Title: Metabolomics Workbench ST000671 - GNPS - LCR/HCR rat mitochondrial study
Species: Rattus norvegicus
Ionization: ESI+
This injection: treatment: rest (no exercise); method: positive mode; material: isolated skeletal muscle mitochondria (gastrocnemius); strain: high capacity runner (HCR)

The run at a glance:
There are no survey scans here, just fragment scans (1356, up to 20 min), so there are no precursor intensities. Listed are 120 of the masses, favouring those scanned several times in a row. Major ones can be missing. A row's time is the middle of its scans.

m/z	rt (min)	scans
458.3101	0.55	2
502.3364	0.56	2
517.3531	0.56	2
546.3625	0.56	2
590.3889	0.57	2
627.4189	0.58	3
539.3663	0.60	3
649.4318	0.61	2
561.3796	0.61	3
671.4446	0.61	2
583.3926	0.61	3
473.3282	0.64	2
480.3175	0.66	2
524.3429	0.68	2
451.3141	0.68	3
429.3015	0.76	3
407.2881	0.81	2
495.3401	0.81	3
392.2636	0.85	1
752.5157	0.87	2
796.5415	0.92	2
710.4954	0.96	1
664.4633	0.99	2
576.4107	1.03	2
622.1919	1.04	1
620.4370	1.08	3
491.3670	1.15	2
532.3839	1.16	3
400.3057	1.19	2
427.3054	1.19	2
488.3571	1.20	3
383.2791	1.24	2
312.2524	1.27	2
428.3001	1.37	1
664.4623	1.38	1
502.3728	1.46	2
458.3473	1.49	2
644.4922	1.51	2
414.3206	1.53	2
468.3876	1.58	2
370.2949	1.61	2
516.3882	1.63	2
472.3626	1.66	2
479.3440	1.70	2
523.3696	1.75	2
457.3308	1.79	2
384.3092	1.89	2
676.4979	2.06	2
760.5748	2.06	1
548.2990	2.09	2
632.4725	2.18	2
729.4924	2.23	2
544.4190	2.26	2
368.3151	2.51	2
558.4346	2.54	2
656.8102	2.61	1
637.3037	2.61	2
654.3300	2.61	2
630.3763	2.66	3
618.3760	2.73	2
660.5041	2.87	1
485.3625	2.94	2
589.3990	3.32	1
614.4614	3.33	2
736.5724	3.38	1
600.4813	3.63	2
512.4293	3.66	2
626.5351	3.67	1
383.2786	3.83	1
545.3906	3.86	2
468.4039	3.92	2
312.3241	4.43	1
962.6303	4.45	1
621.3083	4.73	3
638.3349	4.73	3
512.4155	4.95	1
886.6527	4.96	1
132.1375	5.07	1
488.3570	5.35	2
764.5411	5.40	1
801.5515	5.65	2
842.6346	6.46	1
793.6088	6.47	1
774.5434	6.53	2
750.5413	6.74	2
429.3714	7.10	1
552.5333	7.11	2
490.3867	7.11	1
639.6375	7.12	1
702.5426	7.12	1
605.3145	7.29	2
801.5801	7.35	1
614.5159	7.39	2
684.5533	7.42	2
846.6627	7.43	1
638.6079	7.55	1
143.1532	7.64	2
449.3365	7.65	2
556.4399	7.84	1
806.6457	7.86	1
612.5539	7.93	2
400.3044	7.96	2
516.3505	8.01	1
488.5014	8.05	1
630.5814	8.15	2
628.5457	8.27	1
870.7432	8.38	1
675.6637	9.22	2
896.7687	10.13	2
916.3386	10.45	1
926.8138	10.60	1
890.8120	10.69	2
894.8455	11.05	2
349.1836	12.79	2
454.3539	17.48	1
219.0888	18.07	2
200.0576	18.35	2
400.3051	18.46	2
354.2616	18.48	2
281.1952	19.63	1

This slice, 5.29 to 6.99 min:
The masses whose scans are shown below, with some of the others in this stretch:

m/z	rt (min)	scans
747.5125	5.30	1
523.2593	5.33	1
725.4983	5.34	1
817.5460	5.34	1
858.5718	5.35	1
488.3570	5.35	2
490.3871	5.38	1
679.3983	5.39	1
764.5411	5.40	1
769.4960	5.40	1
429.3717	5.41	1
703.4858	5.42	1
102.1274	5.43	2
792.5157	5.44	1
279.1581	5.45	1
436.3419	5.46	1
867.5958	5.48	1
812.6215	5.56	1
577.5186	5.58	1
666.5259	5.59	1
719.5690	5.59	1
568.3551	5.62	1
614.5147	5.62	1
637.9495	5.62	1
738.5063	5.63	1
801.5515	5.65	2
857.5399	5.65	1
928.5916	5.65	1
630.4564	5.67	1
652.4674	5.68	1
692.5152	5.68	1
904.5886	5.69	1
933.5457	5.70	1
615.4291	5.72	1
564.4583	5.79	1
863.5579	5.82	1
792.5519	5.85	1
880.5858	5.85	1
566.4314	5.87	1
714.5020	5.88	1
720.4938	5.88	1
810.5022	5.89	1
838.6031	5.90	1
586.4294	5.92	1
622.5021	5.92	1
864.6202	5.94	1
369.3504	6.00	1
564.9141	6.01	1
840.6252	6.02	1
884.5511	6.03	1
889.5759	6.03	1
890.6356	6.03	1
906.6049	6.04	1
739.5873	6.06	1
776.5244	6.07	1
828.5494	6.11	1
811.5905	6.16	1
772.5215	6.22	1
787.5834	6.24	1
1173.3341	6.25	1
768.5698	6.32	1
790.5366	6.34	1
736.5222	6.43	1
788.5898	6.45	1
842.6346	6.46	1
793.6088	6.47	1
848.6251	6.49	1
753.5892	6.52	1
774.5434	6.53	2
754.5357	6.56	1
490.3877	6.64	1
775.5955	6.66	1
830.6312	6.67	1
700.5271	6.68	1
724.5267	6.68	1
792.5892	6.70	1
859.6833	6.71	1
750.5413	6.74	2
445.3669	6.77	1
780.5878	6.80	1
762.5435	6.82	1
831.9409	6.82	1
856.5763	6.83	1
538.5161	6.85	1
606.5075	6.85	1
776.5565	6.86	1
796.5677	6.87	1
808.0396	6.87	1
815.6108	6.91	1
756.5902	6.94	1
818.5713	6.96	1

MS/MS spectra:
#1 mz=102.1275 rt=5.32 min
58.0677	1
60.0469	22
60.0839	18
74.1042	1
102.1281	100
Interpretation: Ion formula probably C6H16N+.

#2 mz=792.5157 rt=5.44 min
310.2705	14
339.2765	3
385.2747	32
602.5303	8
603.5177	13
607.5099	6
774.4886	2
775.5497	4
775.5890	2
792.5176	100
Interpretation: Tentatively the lipid PS O-38:7 (C44H74NO9P, [M+H]+).
Peak assignments:
  602.5303: C42H68NO+
  792.5176: C44H75NO9P+ precursor

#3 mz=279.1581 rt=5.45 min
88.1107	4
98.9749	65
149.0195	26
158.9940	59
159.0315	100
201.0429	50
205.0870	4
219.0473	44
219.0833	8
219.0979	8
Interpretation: Reads as calcium adduct ion (CaC10H27N2O4+).

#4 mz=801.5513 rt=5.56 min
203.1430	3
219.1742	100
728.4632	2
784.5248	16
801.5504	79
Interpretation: [M+NH4]+ of C48H69N3O6; best candidate, uncertain: Irganox 3114, CC(C)(C)c1cc(Cn2c(=O)n(Cc3cc(C(C)(C)C)c(O)c(C(C)(C)C)c3)c(=O)n(Cc3cc(C(C)(C)C)c(O)c(C(C)(C)C)c3)c2=O)cc(C(C)(C)C)c1O. Class: Benzene and substituted derivatives.
Ranked candidates for C48H69N3O6 [M+NH4]+:
  Irganox 3114, CC(C)(C)c1cc(Cn2c(=O)n(Cc3cc(C(C)(C)C)c(O)c(C(C)(C)C)c3)c(=O)n(Cc3cc(C(C)(C)C)c(O)c(C(C)(C)C)c3)c2=O)cc(C(C)(C)C)c1O (65%)
  none of these (35%)
Peak assignments:
  219.1742: C15H23O+
  784.5248: C48H70N3O6+ (NH3 lost)
  801.5504: C48H73N4O6+ precursor

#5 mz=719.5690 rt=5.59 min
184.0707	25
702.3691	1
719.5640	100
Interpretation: The ion is C39H80N2O7P+. A better scan would help confirm this.

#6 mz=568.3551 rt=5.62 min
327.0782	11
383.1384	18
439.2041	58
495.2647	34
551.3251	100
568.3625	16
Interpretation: Ion C34H51NO4P+, likely [M+NH4]+ of C34H47O4P; structure open.
Ranked candidates for C34H47O4P [M+NH4]+:
  bis(2,4-ditert-butylphenyl) phenyl phosphate, CC(C)(C)c1ccc(OP(=O)(Oc2ccccc2)Oc2ccc(C(C)(C)C)cc2C(C)(C)C)c(C(C)(C)C)c1 (22%)
  CC(C)(C)c1ccc(OP(=O)(Oc2ccc(C(C)(C)C)cc2)Oc2ccc(C(C)(C)C)cc2C(C)(C)C)cc1 (in silico) (12%)
  none of these (66%)
Peak assignments:
  327.0782: C18H16O4P+
  383.1384: C22H24O4P+
  439.2041: C26H32O4P+
  495.2647: C30H40O4P+ (C4H11N lost)
  551.3251: C34H48O4P+ (NH3 lost)

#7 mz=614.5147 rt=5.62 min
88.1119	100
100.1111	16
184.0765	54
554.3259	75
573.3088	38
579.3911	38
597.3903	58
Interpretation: Small ions: 100.1111 C6H14N+, 88.1119 C5H14N+. No formula scored well. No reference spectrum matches.

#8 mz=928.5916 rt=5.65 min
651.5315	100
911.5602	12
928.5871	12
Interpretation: Tentatively the lipid PI 40:6 (C49H83O13P, [M+NH4]+).
Peak assignments:
  911.5602: C49H84O13P+ (NH3 lost)
  928.5871: C49H87NO13P+ precursor

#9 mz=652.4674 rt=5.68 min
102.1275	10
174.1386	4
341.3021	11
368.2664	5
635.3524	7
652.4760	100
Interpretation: [M+NH4]+ of C39H58N2O5; best candidate, uncertain: eldacimibe, CCCCCCN(Cc1ccc(CC(C)(C)C)cc1)C(Nc1cc(C(C)(C)C)c(O)c(C(C)(C)C)c1)=C1C(=O)OC(C)(C)OC1=O.
Peak assignments:
  102.1275: C6H16N+
  368.2664: C20H36N2O4+•

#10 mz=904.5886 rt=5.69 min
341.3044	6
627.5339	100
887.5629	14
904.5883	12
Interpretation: Ion C47H87NO13P+, likely [M+NH4]+ of C47H83O13P; structure open. Class: Glycerophospholipids.
Peak assignments:
  341.3044: C21H41O3+
  627.5339: C41H71O4+
  887.5629: C47H84O13P+ (NH3 lost)
  904.5883: C47H87NO13P+ precursor

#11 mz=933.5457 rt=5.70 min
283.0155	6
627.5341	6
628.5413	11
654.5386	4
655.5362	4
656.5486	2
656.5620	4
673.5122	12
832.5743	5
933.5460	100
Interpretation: Appears at about the same time as scan 8, and the two masses fit one molecule, C49H83O13P, as [M+NH4]+ there and [M+Na]+ here. The ion is then C49H83NaO13P+.

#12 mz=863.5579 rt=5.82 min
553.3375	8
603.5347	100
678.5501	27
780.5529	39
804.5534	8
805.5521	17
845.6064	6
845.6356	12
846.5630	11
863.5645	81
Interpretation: Ion formula probably C45H84O13P+. Another ion of the same compound would help confirm this.
Peak assignments:
  553.3375: C30H49O9+
  603.5347: C39H71O4+
  846.5630: C45H83O12P+•
  863.5645: C45H84O13P+ precursor

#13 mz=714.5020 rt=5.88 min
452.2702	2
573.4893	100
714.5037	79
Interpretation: Ion formula probably C39H73NO8P+.
Peak assignments:
  573.4893: C37H65O4+
  714.5037: C39H73NO8P+ precursor

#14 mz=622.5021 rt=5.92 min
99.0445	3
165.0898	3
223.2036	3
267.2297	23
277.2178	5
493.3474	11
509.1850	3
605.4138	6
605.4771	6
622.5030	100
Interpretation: Precursor loses NH3 to 605.4771. Small ions: 99.0445 C5H7O2+. No formula scored well. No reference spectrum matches.

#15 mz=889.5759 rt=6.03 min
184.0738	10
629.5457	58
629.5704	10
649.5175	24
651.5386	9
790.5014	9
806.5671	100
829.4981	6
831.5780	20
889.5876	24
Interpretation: Ion formula probably C47H86O13P+. Another ion of the same compound would help confirm this.
Peak assignments:
  629.5457: C41H73O4+
  629.5704: C38H77O6+
  649.5175: C36H74O7P+
  651.5386: C36H75O9+
  889.5876: C47H86O13P+ precursor

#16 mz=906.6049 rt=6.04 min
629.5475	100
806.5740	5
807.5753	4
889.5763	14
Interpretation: [M+NH4]+ of PI 38:3, C47H85O13P (rule-based lipid annotation).
Peak assignments:
  629.5475: C41H73O4+
  889.5763: C47H86O13P+ (NH3 lost)

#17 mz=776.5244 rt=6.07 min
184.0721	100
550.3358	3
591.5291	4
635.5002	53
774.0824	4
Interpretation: Ion formula probably C44H75NO8P+.
Peak assignments:
  184.0721: C5H15NO4P+

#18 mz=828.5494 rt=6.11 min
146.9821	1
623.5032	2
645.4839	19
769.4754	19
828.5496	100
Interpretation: Ion C46H80NNaO8P+, likely [M+Na]+ of C46H80NO8P; structure open. Class: Glycerophospholipids.
Peak assignments:
  623.5032: C41H67O4+
  769.4754: C43H71NaO8P+ (C3H9N lost)
  828.5496: C46H80NNaO8P+ precursor

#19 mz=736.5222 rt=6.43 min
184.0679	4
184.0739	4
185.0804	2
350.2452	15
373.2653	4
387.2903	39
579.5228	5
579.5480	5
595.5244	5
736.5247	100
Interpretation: Ion formula probably C42H75NO7P+.
Peak assignments:
  184.0739: C5H15NO4P+
  185.0804: C9H13O4+
  387.2903: C25H39O3+
  579.5480: C41H71O+
  736.5247: C42H75NO7P+ precursor

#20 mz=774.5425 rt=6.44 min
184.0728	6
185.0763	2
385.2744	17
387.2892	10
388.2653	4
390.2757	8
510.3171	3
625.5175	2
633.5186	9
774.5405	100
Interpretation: The ion is C45H77NO7P+. Class: Glycerophospholipids.
Peak assignments:
  184.0728: C5H15NO4P+
  385.2744: C25H37O3+
  387.2892: C25H39O3+
  390.2757: C20H41NO4P+
  774.5405: C45H77NO7P+ precursor

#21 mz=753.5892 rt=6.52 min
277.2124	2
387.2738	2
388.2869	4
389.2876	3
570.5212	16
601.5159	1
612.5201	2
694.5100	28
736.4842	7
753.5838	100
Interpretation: Lipid SM 36:1;O2 (C41H83N2O6P, [M+Na]+); chains and positions are not fixed.
Peak assignments:
  694.5100: C38H74NNaO6P+ (C3H9N lost)
  753.5838: C41H83N2NaO6P+ precursor

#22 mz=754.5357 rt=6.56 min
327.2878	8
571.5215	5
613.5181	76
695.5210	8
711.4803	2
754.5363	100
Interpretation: Lipid: PE 37:4 (C42H76NO8P, [M+H]+).
Peak assignments:
  327.2878: C20H39O3+
  571.5215: C35H72O3P+
  613.5181: C40H69O4+
  695.5210: C40H74NO6P+•
  754.5363: C42H77NO8P+ precursor

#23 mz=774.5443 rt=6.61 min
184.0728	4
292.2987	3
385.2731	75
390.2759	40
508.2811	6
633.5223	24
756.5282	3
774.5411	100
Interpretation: Ion C45H77NO7P+, likely [M+H]+ of C45H76NO7P; structure open.
Peak assignments:
  184.0728: C5H15NO4P+
  292.2987: C20H38N+
  385.2731: C25H37O3+
  390.2759: C20H41NO4P+
  508.2811: C27H43NO6P+
  633.5223: C43H69O3+
  756.5282: C45H75NO6P+ (H2O lost)
  774.5411: C45H77NO7P+ precursor

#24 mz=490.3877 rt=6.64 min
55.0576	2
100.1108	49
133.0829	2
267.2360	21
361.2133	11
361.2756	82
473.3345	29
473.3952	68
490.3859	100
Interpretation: Ion formula probably C30H52NO4+. A better scan would help confirm this.

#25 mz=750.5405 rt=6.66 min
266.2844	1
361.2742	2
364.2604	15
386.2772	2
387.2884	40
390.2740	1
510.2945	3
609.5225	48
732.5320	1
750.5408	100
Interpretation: Ion C43H77NO7P+, likely [M+H]+ of C43H76NO7P; structure open. Class: Glycerophospholipids.
Peak assignments:
  364.2604: C18H39NO4P+
  387.2884: C25H39O3+
  510.2945: C27H45NO6P+
  609.5225: C41H69O3+
  750.5408: C43H77NO7P+ precursor

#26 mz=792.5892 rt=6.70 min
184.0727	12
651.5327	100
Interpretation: Probably PC O-38:6, C46H82NO7P, as [M+H]+.
Peak assignments:
  184.0727: C5H15NO4P+

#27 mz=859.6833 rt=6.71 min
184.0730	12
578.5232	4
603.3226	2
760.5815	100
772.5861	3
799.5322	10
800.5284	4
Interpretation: Ion C48H96N2O8P+, likely [M+NH4]+ of C48H92NO8P; structure open.
Peak assignments:
  184.0730: C5H15NO4P+
  760.5815: C42H83NO8P+ (C6H13N lost)

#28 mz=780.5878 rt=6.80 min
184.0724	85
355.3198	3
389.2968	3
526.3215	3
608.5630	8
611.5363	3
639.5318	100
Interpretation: Ion formula probably C45H83NO7P+. Another ion of the same compound would help confirm this.
Peak assignments:
  184.0724: C5H15NO4P+

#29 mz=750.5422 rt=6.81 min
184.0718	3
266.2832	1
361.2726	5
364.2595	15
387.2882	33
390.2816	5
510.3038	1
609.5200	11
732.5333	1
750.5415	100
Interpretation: The ion is C43H77NO7P+. Class: Glycerophospholipids.
Peak assignments:
  266.2832: C18H36N+
  361.2726: C23H37O3+
  364.2595: C18H39NO4P+
  387.2882: C25H39O3+
  732.5333: C43H75NO6P+ (H2O lost)
  750.5415: C43H77NO7P+ precursor

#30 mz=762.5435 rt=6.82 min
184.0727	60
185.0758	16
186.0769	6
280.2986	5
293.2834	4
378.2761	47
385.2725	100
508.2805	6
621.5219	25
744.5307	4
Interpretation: The ion is C44H77NO7P+. Class: Glycerophospholipids.
Peak assignments:
  184.0727: C5H15NO4P+
  280.2986: C19H38N+
  508.2805: C27H43NO6P+
  621.5219: C42H69O3+

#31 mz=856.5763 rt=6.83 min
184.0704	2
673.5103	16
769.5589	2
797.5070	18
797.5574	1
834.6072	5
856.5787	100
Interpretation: Tentatively the lipid PC 40:6 (C48H84NO8P, [M+Na]+).
Peak assignments:
  797.5070: C45H75NaO8P+ (C3H9N lost)
  856.5787: C48H84NNaO8P+ precursor

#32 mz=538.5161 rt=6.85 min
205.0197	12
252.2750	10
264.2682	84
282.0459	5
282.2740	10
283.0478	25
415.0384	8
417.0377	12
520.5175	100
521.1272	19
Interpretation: Ion formula probably C34H68NO3+. Some main peaks are unassigned, so the spectrum may be mixed.

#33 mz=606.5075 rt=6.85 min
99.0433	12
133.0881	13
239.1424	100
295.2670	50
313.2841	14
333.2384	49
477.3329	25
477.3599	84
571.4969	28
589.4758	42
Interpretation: Ion formula probably C35H69NNaO5+. Another ion of the same compound would help confirm this.

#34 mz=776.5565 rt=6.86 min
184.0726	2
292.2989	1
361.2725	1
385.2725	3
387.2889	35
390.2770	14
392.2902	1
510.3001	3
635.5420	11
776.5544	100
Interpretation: Ion C45H79NO7P+, likely [M+H]+ of C45H78NO7P; structure open.
Peak assignments:
  184.0726: C5H15NO4P+
  387.2889: C25H39O3+
  635.5420: C39H74NO3P+•
  776.5544: C45H79NO7P+ precursor

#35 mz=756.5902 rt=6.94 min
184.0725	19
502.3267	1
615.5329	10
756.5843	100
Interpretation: Ion C43H83NO7P+, likely [M+H]+ of C43H82NO7P; structure open.
Peak assignments:
  184.0725: C5H15NO4P+
  615.5329: C40H71O4+
  756.5843: C43H83NO7P+ precursor

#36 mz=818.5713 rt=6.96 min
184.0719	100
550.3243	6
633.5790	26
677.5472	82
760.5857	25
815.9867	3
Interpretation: The ion is C47H81NO8P+. Class: Glycerophospholipids.
Peak assignments:
  184.0719: C5H15NO4P+
  633.5790: C41H77O4+

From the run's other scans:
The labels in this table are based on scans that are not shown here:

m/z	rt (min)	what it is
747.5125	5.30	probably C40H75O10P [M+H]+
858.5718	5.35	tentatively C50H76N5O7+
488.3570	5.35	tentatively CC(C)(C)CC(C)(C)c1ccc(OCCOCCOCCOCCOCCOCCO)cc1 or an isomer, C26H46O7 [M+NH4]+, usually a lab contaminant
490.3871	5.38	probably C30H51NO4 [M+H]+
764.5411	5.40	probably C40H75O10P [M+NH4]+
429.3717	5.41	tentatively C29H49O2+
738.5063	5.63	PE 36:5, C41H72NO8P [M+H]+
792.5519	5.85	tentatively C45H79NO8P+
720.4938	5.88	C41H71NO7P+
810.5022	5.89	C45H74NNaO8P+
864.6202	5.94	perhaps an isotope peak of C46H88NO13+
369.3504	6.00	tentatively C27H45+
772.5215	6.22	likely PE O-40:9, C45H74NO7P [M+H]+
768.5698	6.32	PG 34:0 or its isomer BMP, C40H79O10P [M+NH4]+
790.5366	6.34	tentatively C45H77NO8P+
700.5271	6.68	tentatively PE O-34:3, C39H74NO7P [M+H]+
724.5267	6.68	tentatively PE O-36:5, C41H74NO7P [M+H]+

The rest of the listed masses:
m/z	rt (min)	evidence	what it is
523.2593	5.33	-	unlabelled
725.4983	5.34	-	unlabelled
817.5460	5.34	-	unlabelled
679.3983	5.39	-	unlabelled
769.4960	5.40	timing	probably [M+Na]+ of the molecule that gives 764.5411 (C40H75O10P)
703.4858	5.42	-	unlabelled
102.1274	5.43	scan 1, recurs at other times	tentatively C6H16N+ (perhaps background, or a peak's tail)
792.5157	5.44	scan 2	tentatively PS O-38:7, C44H74NO9P [M+H]+
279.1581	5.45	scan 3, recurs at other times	probably a calcium adduct ion (perhaps background, or a peak's tail)
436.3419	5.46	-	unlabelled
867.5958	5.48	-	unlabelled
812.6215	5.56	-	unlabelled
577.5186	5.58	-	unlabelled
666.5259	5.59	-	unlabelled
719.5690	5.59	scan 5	probably C39H80N2O7P+
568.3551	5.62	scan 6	probably C34H47O4P [M+NH4]+
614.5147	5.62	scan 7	unlabelled
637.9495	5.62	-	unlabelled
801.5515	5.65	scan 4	tentatively Irganox 3114, C48H69N3O6 [M+NH4]+, usually a lab contaminant
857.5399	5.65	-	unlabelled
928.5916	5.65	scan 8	tentatively PI 40:6, C49H83O13P [M+NH4]+
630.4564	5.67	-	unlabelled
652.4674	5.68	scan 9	tentatively eldacimibe, C39H58N2O5 [M+NH4]+
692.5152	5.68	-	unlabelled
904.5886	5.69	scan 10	probably C47H83O13P [M+NH4]+
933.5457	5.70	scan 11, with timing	probably [M+Na]+ of the molecule that gives 928.5916 (tentatively PI 40:6)
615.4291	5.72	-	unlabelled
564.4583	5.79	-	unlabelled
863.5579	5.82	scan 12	tentatively C45H84O13P+
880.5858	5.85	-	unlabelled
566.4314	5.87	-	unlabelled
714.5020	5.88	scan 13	tentatively C39H73NO8P+
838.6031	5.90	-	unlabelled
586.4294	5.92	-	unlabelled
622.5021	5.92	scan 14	unlabelled
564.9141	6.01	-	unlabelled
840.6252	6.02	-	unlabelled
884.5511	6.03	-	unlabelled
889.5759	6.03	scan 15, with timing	probably [M+H]+ of the molecule that gives 906.6049 (PI 38:3)
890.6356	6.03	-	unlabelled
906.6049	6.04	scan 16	PI 38:3, C47H85O13P [M+NH4]+
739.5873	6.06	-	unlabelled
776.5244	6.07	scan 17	tentatively C44H75NO8P+
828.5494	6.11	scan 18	probably C46H80NO8P [M+Na]+
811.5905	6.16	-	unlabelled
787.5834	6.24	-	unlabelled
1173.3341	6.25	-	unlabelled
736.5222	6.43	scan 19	tentatively C42H75NO7P+
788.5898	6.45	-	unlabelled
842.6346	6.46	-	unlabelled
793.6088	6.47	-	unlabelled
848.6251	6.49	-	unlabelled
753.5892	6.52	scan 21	SM 36:1;O2, C41H83N2O6P [M+Na]+
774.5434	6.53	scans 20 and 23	probably C45H76NO7P [M+H]+
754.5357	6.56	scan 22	PE 37:4, C42H76NO8P [M+H]+
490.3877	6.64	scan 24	tentatively C30H52NO4+
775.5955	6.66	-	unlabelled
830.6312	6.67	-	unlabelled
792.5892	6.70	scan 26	likely PC O-38:6, C46H82NO7P [M+H]+
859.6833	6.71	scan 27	probably C48H92NO8P [M+NH4]+
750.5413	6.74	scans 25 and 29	probably C43H76NO7P [M+H]+
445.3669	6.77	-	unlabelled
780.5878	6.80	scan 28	tentatively C45H83NO7P+
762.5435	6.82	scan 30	C44H77NO7P+
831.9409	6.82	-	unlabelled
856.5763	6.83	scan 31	tentatively PC 40:6, C48H84NO8P [M+Na]+
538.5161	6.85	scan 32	tentatively C34H68NO3+ (the spectrum may be mixed)
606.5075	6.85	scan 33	tentatively C35H69NNaO5+
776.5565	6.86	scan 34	probably C45H78NO7P [M+H]+
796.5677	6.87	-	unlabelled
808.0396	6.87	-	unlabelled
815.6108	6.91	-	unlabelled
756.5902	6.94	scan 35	probably C43H82NO7P [M+H]+
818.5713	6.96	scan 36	C47H81NO8P+

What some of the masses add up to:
- At 5.40 min, 2 masses probably come from one molecule, C40H75O10P: 764.5411 [M+NH4]+ and 769.4960 [M+Na]+.
- At 5.65 min, 2 masses probably come from one molecule, tentatively PI 40:6 (C49H83O13P): 928.5916 [M+NH4]+ and 933.5457 [M+Na]+.
- At 6.04 min, 2 masses probably come from one molecule, PI 38:3 (C47H85O13P): 906.6049 [M+NH4]+ and 889.5759 [M+H]+.